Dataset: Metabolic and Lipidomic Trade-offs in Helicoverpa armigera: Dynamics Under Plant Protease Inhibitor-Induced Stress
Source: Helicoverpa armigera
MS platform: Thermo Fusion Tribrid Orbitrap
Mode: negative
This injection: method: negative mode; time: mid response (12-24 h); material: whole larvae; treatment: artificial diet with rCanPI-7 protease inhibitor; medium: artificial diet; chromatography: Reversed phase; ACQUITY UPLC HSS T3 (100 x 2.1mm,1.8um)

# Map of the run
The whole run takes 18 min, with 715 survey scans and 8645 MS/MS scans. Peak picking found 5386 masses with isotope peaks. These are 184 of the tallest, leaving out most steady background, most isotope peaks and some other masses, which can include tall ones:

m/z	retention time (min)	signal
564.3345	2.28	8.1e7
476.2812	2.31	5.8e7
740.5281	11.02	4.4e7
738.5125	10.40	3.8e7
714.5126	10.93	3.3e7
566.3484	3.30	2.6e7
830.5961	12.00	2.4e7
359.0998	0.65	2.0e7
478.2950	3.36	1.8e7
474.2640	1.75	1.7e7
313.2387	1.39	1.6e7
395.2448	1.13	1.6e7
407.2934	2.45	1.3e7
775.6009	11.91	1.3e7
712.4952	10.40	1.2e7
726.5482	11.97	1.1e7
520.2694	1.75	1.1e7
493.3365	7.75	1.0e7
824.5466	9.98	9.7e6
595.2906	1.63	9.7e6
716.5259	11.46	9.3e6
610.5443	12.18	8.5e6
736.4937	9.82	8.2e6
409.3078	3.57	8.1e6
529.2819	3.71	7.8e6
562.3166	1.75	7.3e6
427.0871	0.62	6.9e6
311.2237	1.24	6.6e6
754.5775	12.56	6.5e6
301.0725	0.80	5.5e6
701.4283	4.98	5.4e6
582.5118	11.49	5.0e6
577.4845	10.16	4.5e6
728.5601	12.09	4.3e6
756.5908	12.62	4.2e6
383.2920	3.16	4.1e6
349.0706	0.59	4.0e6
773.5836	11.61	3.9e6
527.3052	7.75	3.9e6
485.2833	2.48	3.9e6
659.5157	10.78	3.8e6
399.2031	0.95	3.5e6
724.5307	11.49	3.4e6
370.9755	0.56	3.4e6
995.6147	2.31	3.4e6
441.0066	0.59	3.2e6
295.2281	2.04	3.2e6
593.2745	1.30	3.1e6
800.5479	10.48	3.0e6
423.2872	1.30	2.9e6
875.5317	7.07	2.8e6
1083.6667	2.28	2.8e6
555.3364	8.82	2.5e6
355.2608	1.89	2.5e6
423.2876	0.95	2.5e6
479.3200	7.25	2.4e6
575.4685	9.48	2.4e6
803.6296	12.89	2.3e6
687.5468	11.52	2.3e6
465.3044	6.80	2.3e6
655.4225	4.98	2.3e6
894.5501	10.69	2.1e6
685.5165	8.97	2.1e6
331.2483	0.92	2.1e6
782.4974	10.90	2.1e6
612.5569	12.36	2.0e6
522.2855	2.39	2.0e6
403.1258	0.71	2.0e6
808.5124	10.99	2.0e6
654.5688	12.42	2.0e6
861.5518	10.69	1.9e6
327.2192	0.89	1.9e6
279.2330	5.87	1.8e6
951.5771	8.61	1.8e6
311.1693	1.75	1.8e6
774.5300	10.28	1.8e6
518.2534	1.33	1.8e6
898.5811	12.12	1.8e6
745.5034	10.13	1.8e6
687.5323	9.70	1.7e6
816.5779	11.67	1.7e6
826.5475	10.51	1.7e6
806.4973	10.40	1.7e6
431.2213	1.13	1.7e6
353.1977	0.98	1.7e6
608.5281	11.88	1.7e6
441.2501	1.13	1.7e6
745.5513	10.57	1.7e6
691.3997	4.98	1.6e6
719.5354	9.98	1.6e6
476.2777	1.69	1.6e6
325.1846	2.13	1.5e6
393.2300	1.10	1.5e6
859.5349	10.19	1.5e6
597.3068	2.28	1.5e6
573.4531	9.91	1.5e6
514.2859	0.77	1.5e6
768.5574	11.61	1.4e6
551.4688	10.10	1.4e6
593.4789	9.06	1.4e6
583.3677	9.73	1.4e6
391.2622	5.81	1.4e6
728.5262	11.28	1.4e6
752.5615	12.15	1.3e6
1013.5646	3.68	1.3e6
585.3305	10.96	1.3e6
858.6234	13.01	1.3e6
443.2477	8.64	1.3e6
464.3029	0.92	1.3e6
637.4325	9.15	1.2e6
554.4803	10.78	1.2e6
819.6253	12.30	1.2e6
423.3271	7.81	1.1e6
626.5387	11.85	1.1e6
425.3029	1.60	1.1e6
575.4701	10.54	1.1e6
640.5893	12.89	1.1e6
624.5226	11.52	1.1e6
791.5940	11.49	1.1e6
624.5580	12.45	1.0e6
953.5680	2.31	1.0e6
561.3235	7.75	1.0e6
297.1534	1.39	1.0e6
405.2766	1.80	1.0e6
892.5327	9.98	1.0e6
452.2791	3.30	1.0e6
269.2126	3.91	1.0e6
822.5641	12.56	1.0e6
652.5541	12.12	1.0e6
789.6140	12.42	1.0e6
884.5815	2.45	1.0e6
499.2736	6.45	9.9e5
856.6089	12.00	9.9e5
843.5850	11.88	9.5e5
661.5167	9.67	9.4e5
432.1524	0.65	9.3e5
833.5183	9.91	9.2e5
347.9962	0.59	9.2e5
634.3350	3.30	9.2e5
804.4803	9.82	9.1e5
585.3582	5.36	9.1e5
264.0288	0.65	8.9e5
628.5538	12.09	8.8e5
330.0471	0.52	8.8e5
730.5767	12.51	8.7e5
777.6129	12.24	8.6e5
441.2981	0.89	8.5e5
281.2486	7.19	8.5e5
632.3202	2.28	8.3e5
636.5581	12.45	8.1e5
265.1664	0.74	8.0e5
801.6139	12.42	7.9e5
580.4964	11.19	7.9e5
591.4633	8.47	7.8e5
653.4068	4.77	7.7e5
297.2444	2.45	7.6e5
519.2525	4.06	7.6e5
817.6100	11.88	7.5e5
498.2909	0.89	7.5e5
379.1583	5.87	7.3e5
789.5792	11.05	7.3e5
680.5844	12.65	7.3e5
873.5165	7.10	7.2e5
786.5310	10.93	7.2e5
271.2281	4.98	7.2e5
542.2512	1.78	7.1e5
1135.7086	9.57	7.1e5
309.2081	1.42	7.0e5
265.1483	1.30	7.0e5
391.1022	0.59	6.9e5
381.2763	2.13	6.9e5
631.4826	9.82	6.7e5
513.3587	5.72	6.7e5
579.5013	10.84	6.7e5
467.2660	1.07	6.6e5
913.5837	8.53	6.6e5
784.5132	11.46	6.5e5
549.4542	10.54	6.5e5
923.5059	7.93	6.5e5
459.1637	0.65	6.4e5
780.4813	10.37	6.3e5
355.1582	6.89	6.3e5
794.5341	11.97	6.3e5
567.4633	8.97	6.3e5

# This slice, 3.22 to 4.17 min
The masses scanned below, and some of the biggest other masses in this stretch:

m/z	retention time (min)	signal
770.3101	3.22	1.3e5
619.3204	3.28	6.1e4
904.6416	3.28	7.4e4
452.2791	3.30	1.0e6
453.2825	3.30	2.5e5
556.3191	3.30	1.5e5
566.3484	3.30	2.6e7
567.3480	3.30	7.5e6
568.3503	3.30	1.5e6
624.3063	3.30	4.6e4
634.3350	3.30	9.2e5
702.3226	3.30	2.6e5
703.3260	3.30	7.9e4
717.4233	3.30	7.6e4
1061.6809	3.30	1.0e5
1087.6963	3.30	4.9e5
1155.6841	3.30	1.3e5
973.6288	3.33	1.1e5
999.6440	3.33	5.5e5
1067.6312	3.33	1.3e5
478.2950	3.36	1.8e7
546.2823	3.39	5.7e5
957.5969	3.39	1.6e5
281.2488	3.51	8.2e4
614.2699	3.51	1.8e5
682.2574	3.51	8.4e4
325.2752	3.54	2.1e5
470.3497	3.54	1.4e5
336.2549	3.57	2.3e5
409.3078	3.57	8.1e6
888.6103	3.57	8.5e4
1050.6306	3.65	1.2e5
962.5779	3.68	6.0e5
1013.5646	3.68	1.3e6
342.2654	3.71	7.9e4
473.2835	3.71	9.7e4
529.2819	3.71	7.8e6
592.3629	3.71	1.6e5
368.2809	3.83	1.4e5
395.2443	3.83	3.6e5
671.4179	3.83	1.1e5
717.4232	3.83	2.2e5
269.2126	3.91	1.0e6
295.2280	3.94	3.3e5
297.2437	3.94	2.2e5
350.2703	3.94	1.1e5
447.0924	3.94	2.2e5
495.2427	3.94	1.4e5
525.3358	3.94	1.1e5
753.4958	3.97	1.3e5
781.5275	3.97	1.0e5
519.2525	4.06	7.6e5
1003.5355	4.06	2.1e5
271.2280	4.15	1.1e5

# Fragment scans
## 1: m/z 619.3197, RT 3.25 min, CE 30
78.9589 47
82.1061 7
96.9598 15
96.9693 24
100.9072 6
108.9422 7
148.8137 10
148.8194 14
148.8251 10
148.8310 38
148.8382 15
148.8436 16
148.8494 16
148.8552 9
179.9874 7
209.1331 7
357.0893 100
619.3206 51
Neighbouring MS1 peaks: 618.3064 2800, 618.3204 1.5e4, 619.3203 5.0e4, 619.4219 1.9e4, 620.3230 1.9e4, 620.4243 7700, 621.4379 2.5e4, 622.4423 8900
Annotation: [M-H]- of C29H53N2O8PS; probably CCCCCC=CCC=CCCCCCCCC(=O)SCCNC(=O)CCNC(=O)C(O)C(C)(C)COP(=O)(O)O or a near isomer. A better scan would help confirm this. Estimated probability 0.70.
Peaks:
- 619.3206 C29H52N2O8PS- precursor
- 357.0893 C11H22N2O7PS-
- 96.9693 H2O4P-
- 96.9598 HO4S-
- 78.9589 O3P-

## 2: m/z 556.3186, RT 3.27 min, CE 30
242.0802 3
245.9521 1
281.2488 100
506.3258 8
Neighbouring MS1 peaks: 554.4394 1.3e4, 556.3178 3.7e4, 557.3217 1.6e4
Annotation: [M+Cl]- of LPC 18:1, C26H52NO7P. Estimated probability 0.94.
Peaks:
- 281.2488 C18H33O2-

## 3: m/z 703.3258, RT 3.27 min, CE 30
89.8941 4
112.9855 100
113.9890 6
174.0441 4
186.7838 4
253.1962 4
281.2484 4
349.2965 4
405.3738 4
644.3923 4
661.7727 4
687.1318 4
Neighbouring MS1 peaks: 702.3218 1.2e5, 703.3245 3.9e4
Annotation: Tentative formulas, best first: C40H51N2O5S2-, score 0.44. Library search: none.

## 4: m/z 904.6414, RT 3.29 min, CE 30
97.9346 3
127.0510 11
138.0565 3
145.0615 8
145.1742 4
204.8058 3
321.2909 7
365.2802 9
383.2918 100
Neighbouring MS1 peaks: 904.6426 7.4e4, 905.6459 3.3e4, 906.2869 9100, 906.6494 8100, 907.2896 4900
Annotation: No formula scored well. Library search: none.

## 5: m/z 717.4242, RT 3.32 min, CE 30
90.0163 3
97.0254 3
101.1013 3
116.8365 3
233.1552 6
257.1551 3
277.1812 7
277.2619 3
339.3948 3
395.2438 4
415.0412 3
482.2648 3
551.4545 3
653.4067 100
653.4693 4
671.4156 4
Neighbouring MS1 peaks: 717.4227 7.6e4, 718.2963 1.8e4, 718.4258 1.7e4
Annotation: Tentative composition C40H61O11-. Estimated probability 0.54.
Peaks:
- 653.4067 C39H57O8- (loss of CH2O2 + H2O)
- 277.1812 C17H25O3-
- 233.1552 C15H21O2-

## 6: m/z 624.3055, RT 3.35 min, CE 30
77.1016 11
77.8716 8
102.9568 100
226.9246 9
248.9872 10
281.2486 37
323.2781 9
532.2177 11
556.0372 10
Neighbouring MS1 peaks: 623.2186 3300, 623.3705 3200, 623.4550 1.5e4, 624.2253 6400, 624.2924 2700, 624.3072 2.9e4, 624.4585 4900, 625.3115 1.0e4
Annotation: Tentative composition C27H53ClNNaO9P-. Another ion of the same compound would help confirm this. Estimated probability 0.79.
Peaks:
- 281.2486 C18H33O2-

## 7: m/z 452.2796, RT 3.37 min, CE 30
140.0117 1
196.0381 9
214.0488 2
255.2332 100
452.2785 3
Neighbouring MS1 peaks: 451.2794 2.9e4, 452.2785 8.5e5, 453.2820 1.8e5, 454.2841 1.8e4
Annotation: Probably LPE 16:0, C21H44NO7P, as [M-H]-. Estimated probability 0.78.
Peaks:
- 452.2785 C21H43NO7P- precursor
- 255.2332 C16H31O2-
- 196.0381 C5H11NO5P-

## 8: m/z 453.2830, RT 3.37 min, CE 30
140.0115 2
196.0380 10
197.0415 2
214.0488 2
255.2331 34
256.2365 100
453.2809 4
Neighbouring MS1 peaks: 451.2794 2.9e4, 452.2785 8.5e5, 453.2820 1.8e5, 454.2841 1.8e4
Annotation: Composition C21H43NO7P-; not identified further. The selected precursor is its M+1 isotope peak.

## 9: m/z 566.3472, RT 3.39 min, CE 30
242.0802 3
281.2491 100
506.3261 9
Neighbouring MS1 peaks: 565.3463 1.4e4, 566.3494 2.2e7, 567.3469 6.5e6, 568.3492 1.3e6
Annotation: Elutes with scan 2, and together they fit one molecule, C26H52NO7P, as [M+Cl]- there and [M+HCOO]- here. So this ion is probably C27H53NO9P-.
Peaks:
- 506.3261 C25H49NO7P- (loss of C2H4O2)
- 281.2491 C18H33O2-

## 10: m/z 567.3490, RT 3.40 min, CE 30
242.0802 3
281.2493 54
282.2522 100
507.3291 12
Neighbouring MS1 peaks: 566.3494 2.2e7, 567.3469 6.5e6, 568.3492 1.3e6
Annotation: Composition C27H53NO9P-; not identified further. The selected precursor is its M+1 isotope peak.

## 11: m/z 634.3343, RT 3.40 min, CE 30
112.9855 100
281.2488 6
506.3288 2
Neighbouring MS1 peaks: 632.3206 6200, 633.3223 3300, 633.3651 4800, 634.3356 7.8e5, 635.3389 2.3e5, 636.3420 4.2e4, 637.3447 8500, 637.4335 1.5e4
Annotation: Comes out with scan 2, and together they fit one molecule, C26H52NO7P, as [M+Cl]- there and [M+CF3COO]- here. Going by this scan only: Composition C28H54NNaO11P-; not identified further. Another ion of the same compound would help confirm this. Estimated probability 0.95.
Peaks:
- 281.2488 C18H33O2-
- 112.9855 C2H2NaO4-

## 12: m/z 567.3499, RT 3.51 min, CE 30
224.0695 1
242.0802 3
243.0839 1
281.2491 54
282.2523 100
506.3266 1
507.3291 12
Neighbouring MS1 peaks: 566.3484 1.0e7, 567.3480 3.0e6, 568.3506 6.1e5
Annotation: Composition C27H53NO9P-; not identified further. The selected precursor is its M+1 isotope peak.

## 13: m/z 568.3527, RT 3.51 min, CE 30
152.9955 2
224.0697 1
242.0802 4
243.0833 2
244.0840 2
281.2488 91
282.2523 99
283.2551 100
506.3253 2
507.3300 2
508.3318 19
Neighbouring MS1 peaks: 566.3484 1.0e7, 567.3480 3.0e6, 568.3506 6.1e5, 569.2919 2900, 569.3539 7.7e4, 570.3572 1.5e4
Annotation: A weak lead: LPC 18:1, C26H52NO7P, [M+HCOO]-. The selected precursor is its M+2 isotope peak. Estimated probability 0.68.

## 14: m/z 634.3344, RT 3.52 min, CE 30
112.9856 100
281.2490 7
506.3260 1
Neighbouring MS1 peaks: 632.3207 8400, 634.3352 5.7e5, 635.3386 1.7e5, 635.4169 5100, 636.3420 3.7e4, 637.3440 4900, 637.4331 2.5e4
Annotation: This mass peaks at the same time as that of scan 2, and the two masses fit one molecule, C26H52NO7P, as [M+Cl]- there and [M+CF3COO]- here. Going by this scan only: Tentative composition C28H54NNaO11P-. Another ion of the same compound would help confirm this. Estimated probability 0.55.
Peaks:
- 281.2490 C18H33O2-
- 112.9856 C2H2NaO4-

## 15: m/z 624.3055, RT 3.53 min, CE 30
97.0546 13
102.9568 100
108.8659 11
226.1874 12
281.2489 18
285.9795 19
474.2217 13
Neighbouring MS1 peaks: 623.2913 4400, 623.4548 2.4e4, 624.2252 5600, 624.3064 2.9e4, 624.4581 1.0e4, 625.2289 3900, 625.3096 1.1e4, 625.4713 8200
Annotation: Tentative composition C27H53ClNNaO9P-. Another ion of the same compound would help confirm this. Estimated probability 0.67.
Peaks:
- 281.2489 C18H33O2-

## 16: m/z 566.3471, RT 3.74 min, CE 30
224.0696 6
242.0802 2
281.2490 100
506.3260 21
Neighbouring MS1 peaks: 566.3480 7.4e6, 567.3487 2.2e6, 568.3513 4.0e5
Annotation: This mass peaks at the same time as that of scan 2, and the two masses fit one molecule, C26H52NO7P, as [M+Cl]- there and [M+HCOO]- here. The ion is then C27H53NO9P-.
Peaks:
- 506.3260 C25H49NO7P- (loss of C2H4O2)
- 281.2490 C18H33O2-
- 224.0696 C7H15NO5P-

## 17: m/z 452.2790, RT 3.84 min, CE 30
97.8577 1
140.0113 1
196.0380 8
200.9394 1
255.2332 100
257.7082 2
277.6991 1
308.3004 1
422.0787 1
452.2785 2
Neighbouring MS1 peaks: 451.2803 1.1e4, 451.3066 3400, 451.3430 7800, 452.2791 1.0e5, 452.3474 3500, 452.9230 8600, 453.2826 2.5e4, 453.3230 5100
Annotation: LPE 16:0, C21H44NO7P, [M-H]-; lysophosphatidylethanolamine by its class-specific fragments. The spectrum gives chain length, not branching or attachment site.
Peaks:
- 452.2785 C21H43NO7P- precursor
- 255.2332 C16H31O2-
- 196.0380 C5H11NO5P-

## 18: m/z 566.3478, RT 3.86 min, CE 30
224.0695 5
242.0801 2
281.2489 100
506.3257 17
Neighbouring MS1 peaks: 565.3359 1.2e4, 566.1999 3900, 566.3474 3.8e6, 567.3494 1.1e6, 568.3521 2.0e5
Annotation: This mass peaks at the same time as that of scan 2, and together they fit one molecule, C26H52NO7P, as [M+Cl]- there and [M+HCOO]- here. That would make the ion C27H53NO9P-.
Peaks:
- 506.3257 C25H49NO7P- (loss of C2H4O2)
- 281.2489 C18H33O2-
- 224.0695 C7H15NO5P-

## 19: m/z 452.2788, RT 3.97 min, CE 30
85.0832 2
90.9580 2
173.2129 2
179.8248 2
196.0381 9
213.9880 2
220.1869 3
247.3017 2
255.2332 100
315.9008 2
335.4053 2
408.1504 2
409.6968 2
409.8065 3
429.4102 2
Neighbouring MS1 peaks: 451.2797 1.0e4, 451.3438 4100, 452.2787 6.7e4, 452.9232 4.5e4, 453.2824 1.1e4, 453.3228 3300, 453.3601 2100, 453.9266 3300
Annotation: LPE 16:0, C21H44NO7P, [M-H]-; lysophosphatidylethanolamine by its class-specific fragments. Branching and the place of the chain on the backbone are not determined.
Peaks:
- 255.2332 C16H31O2-
- 196.0381 C5H11NO5P-

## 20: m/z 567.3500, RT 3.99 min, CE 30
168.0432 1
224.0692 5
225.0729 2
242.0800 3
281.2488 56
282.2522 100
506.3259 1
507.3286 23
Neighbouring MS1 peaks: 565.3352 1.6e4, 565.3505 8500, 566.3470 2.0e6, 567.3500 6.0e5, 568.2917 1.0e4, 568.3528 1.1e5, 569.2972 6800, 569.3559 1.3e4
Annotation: Composition C27H53NO9P-; not identified further. The selected precursor is its M+1 isotope peak.

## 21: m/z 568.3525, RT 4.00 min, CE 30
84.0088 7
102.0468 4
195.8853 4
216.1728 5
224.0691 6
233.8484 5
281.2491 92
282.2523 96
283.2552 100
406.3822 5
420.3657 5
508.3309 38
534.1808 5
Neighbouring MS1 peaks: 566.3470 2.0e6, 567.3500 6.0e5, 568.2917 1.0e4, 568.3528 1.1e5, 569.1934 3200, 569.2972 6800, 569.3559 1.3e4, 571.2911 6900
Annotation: A weak lead: LPC 18:1, C26H52NO7P, [M+HCOO]-. The selected precursor is its M+2 isotope peak. Estimated probability 0.62.

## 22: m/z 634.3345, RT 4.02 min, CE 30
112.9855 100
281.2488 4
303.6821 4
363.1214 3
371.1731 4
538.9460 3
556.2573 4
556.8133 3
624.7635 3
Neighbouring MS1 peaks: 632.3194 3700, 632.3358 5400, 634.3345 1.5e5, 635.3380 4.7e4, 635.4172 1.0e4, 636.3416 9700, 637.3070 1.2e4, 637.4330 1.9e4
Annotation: This mass peaks at the same time as that of scan 2, and the two masses fit one molecule, C26H52NO7P, as [M+Cl]- there and [M+CF3COO]- here. Without that clue: Tentative composition C28H54NNaO11P-. Another ion of the same compound would help confirm this. Estimated probability 0.82.
Peaks:
- 281.2488 C18H33O2-
- 112.9855 C2H2NaO4-

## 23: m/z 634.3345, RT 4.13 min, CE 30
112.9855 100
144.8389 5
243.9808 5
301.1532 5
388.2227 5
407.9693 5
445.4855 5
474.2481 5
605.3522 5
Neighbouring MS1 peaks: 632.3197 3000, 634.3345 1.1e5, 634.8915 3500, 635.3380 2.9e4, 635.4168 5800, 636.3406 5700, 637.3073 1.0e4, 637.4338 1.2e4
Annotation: This mass peaks at the same time as that of scan 2, and the two masses fit one molecule, C26H52NO7P, as [M+Cl]- there and [M+CF3COO]- here. Without that clue: Tentative composition C28H54NNaO11P-. Another ion of the same compound would help confirm this. Estimated probability 0.72.
Peaks:
- 388.2227 C17H36NNaO5P-
- 112.9855 C2H2NaO4-

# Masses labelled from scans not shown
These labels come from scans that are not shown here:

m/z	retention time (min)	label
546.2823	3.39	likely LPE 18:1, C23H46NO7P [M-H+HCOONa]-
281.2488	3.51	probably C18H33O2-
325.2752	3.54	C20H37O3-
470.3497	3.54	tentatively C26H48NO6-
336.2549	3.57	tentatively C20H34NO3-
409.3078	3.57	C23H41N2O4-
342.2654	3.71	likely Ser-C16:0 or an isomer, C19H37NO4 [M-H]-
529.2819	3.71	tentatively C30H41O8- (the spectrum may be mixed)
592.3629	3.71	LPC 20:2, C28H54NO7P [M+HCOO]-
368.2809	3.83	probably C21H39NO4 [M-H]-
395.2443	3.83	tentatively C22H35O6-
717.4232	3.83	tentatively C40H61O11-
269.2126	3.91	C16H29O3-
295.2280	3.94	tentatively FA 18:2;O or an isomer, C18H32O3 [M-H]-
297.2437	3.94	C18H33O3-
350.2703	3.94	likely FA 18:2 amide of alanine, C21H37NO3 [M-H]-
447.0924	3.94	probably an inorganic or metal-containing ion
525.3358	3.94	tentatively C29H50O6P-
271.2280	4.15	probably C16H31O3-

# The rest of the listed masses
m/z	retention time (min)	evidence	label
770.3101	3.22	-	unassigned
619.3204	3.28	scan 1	likely CCCCCC=CCC=CCCCCCCCC(=O)SCCNC(=O)CCNC(=O)C(O)C(C)(C)COP(=O)(O)O or an isomer, C29H53N2O8PS [M-H]-
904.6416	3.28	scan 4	unassigned
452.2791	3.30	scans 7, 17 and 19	likely LPE 16:0, C21H44NO7P [M-H]-
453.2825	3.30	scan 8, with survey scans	probably an isotope peak of 452.2791
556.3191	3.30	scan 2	LPC 18:1, C26H52NO7P [M+Cl]-
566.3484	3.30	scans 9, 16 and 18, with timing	probably [M+HCOO]- of the molecule that gives 556.3191 (LPC 18:1)
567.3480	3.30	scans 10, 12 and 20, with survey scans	probably an isotope peak of 566.3484
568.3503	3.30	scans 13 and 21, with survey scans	probably an isotope peak of 566.3484
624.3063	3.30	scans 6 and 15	tentatively C27H53ClNNaO9P-
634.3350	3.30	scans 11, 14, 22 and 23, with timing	probably C28H54NNaO11P-, though it may just be [M+CF3COO]- of the molecule that gives 556.3191 (LPC 18:1)
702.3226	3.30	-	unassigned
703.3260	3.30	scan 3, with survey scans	probably an isotope peak of 702.3226
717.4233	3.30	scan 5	tentatively C40H61O11-
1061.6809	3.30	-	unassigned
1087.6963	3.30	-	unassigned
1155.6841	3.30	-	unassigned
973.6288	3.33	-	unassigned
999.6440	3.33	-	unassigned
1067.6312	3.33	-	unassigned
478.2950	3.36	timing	probably [M-H]- of the molecule that gives 546.2823 (likely LPE 18:1)
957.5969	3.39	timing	probably [2M-H]- of the molecule that gives 546.2823 (likely LPE 18:1)
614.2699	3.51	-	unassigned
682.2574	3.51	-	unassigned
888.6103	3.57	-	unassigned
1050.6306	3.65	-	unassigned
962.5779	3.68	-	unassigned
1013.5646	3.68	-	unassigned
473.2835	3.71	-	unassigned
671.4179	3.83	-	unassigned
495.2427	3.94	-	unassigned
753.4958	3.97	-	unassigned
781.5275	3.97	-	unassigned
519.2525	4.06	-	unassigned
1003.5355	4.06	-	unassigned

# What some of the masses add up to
- At 3.30 min, 2 masses probably come from one molecule, LPC 18:1 (C26H52NO7P): 556.3191 [M+Cl]- and 566.3484 [M+HCOO]-.
- At 3.39 min, 3 masses probably come from one molecule, likely LPE 18:1 (C23H46NO7P): 546.2823 [M-H+HCOONa]-, 478.2950 [M-H]- and 957.5969 [2M-H]-.